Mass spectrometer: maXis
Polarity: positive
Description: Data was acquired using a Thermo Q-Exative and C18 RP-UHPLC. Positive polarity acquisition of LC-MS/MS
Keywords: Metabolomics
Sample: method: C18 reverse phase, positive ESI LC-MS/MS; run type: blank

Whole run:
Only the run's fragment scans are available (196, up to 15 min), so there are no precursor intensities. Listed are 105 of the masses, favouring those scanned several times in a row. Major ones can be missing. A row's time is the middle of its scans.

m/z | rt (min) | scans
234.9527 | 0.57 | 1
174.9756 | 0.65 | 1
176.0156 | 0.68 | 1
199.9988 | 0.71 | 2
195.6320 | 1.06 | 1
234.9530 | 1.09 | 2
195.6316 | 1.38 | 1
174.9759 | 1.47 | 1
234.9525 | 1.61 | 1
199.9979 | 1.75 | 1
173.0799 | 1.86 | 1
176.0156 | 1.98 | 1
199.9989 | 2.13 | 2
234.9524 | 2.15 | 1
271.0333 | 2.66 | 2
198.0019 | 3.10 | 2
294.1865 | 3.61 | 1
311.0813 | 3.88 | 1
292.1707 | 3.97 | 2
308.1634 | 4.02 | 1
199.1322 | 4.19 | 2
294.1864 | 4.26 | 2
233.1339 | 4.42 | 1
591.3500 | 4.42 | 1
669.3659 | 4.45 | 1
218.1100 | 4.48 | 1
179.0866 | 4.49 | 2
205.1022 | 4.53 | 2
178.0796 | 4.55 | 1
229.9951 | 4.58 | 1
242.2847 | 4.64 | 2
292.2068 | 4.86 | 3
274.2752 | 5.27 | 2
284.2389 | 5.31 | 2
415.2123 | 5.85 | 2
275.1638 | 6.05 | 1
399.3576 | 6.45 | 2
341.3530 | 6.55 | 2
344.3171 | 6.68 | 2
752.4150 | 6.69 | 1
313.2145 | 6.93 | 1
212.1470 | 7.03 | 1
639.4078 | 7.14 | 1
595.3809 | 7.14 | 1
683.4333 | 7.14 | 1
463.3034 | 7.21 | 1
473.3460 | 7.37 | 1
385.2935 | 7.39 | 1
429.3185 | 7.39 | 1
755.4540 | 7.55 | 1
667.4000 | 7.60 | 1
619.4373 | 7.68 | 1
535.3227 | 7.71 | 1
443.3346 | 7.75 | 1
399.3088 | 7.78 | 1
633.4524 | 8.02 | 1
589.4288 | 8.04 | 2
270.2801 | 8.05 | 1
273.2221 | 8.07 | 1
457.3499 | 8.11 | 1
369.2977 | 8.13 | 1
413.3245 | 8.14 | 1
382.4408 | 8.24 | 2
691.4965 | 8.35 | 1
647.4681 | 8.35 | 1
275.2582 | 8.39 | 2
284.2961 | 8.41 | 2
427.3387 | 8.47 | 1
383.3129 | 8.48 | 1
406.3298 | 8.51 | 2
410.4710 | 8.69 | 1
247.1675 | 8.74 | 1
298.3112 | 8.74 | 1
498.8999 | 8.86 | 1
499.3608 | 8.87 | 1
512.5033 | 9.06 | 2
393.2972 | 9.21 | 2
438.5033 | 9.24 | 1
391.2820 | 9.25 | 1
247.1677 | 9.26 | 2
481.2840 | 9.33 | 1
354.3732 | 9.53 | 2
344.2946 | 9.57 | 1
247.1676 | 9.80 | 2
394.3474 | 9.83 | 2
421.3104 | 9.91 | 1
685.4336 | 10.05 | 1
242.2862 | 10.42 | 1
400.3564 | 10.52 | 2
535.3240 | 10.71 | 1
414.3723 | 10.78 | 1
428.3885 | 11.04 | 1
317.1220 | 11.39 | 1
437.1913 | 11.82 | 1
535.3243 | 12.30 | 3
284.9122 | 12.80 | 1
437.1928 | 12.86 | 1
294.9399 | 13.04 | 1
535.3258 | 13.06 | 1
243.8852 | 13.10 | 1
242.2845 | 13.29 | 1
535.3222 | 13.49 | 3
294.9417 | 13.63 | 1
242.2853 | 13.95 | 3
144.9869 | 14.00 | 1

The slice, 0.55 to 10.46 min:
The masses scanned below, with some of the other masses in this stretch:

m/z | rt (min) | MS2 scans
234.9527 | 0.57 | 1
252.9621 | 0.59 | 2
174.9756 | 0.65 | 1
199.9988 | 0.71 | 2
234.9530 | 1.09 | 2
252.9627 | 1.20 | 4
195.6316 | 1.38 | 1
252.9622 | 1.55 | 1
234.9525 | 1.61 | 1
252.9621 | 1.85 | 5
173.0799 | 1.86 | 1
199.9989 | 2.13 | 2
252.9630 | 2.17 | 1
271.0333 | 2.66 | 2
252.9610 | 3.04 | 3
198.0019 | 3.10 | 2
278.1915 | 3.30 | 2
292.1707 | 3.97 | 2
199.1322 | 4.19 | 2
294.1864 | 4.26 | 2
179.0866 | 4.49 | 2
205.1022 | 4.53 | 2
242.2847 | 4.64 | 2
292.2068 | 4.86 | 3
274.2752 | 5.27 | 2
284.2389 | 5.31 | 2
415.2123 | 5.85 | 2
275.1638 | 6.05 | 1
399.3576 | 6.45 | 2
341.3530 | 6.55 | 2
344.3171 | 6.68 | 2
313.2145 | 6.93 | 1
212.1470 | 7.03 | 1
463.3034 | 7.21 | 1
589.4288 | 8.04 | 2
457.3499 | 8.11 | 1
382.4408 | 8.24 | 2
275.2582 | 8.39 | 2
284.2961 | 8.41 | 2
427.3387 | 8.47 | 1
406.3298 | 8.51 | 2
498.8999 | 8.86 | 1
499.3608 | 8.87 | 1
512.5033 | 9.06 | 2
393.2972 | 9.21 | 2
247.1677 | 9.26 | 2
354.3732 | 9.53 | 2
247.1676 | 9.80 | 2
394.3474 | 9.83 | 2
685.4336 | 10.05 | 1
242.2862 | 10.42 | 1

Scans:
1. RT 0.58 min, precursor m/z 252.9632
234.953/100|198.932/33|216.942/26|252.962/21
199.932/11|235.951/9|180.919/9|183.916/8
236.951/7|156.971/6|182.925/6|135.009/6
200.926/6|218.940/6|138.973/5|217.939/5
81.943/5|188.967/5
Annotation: Likely inorganic or metal-containing ion. A better scan would help confirm this. (p = 0.78)

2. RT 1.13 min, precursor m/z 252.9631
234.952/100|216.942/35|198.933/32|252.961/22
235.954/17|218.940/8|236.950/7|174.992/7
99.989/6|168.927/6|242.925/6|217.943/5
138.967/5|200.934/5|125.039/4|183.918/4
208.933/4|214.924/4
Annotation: Likely inorganic or metal-containing ion. (p = 0.80)

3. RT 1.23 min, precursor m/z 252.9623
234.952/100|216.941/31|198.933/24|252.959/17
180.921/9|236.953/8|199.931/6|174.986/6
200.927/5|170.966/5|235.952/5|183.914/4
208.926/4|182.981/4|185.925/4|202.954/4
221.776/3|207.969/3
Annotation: Likely inorganic or metal-containing ion. (p = 0.80)

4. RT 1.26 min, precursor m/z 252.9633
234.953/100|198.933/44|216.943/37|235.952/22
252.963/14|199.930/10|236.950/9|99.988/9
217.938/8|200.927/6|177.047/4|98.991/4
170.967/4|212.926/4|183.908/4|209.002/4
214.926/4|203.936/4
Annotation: Likely inorganic or metal-containing ion. A better scan would help confirm this. (p = 0.77)

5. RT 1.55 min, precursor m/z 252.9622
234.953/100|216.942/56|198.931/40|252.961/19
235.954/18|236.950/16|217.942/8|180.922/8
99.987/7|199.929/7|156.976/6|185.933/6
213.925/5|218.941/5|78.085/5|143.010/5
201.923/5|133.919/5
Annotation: Likely inorganic or metal-containing ion. (p = 0.80)

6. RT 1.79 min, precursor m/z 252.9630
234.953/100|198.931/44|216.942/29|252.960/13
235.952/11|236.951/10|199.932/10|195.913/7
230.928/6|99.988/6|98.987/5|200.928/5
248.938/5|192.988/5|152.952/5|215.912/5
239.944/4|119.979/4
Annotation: Likely inorganic or metal-containing ion. (p = 0.80)

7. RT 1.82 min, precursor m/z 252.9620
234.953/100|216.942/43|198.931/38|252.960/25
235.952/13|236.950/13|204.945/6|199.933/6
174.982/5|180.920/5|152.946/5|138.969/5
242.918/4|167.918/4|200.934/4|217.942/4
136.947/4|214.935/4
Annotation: Likely inorganic or metal-containing ion. (p = 0.80)

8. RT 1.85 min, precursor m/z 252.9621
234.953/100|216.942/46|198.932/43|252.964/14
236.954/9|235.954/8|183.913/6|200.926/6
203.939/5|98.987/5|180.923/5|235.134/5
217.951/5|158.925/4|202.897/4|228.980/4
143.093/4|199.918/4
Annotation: Likely inorganic or metal-containing ion. (p = 0.80)

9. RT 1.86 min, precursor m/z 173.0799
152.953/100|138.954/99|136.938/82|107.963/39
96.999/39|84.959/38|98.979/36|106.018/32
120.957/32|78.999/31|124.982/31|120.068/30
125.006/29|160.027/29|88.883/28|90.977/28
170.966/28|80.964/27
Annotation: No annotation.

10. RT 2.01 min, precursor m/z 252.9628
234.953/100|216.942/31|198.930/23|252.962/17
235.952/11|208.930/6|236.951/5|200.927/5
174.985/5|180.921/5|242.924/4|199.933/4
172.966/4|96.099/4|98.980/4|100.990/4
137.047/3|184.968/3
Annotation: Likely inorganic or metal-containing ion. (p = 0.80)

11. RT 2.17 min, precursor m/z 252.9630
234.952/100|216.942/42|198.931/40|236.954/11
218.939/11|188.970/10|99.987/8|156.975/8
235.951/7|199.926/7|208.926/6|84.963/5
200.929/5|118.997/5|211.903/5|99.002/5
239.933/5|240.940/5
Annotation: Likely inorganic or metal-containing ion. A better scan would help confirm this. (p = 0.74)

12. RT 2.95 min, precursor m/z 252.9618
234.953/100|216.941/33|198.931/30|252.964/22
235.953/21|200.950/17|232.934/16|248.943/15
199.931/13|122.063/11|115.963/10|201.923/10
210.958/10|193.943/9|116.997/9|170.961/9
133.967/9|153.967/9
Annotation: Likely inorganic or metal-containing ion. A better scan would help confirm this. (p = 0.64)

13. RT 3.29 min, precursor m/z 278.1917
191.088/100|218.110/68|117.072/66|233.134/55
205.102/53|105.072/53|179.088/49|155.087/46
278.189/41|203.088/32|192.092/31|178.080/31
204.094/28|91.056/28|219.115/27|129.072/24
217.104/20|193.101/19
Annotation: Ion formula C20H24N+; adduct and structure open. A better scan would help confirm this. (p = 0.98).
Peaks:
- 278.189 precursor
- 233.134 C18H17+ (C2H7N lost)
- 205.102 C16H13+ (C4H11N lost)
- 191.088 C15H11+ (C5H13N lost)
- 179.088 C14H11+ (C6H13N lost)
- 155.087 C12H11+
- 117.072 C9H9+

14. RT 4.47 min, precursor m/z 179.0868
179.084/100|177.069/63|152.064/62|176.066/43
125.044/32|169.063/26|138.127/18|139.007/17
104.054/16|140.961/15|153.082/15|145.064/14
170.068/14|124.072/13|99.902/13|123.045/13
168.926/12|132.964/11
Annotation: Ion formula C14H11+; adduct and structure open. A better scan would help confirm this.

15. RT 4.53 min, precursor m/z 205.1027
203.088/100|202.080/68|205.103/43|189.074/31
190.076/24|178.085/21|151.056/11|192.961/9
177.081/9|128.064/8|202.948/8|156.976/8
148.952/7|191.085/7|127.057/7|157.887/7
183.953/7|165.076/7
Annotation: Best ion formula, uncertain: C16H13+. A better scan would help confirm this. Much of the strong signal is not assigned to this ion.

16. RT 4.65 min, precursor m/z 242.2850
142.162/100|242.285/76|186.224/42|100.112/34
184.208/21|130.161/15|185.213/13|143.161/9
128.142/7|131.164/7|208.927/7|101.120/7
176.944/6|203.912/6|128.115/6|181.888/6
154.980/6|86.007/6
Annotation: Ion formula C16H36N+; adduct and structure open. A better scan would help confirm this.

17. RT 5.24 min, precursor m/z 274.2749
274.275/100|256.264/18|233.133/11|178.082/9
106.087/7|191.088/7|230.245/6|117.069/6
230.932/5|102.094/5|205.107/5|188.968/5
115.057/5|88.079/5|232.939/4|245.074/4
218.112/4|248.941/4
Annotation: Best ion formula, uncertain: C16H36NO2+.

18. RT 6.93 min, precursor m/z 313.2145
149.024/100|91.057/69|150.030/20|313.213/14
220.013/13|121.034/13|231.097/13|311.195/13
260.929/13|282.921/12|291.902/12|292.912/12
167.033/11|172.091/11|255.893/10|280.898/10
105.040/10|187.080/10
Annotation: Unassigned.

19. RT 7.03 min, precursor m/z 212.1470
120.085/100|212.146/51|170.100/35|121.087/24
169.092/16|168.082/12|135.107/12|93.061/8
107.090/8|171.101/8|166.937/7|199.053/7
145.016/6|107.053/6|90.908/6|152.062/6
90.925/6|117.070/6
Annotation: Ranked ion formulas (unconfirmed): C12H22NS+, score 0.20.

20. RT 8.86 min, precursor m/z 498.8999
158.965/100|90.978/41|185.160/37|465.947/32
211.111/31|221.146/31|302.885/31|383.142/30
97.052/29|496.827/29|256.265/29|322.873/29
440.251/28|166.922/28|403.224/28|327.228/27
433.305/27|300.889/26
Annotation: Neutral losses: C6H8O6 to 322.873.

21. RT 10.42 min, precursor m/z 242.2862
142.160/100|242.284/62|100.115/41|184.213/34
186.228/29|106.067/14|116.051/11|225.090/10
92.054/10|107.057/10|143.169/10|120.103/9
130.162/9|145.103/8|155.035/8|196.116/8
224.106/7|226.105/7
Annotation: Best ion formula, uncertain: C16H36N+. A better scan would help confirm this.

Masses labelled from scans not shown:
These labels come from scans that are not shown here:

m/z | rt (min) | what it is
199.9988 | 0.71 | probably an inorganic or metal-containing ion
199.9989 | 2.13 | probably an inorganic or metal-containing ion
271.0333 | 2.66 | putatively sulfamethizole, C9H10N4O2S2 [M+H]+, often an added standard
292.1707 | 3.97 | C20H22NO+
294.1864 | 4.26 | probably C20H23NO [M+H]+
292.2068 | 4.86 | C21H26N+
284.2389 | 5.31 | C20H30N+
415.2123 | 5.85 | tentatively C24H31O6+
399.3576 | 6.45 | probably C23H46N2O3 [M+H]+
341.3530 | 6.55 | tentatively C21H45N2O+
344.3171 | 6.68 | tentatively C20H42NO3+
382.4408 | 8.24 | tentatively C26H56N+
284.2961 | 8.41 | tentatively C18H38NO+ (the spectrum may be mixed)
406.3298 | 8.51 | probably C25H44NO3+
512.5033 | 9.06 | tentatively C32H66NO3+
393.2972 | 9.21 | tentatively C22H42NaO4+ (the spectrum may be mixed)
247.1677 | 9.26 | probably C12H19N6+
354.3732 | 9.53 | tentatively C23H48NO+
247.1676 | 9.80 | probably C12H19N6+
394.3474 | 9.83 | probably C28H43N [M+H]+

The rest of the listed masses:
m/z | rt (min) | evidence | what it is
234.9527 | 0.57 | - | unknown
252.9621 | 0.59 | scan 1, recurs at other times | probably an inorganic or metal-containing ion (perhaps background, or a peak's tail)
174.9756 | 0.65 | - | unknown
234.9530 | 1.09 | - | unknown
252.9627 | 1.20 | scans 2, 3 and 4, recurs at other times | probably an inorganic or metal-containing ion (perhaps background, or a peak's tail)
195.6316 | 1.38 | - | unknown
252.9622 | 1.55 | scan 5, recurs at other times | probably an inorganic or metal-containing ion (perhaps background, or a peak's tail)
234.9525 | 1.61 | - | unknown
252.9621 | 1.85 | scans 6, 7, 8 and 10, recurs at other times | probably an inorganic or metal-containing ion (perhaps background, or a peak's tail)
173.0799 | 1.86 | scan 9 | unknown
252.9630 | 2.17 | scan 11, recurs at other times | probably an inorganic or metal-containing ion (perhaps background, or a peak's tail)
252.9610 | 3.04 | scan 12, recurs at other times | probably an inorganic or metal-containing ion (perhaps background, or a peak's tail)
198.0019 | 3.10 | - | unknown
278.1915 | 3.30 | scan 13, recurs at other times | probably C20H24N+ (perhaps background, or a peak's tail)
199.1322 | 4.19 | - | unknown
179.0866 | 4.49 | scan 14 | probably C14H11+
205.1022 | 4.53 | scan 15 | tentatively C16H13+ (the spectrum may be mixed)
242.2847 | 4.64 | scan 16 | probably C16H36N+
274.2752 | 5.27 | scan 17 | tentatively C16H36NO2+
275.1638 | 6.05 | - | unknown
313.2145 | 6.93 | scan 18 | unknown
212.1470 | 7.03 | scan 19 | unknown
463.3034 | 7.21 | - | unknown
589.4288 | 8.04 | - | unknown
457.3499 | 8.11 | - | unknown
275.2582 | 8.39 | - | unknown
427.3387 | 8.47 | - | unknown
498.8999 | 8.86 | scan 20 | unknown
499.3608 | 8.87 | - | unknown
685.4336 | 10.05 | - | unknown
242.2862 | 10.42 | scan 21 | tentatively C16H36N+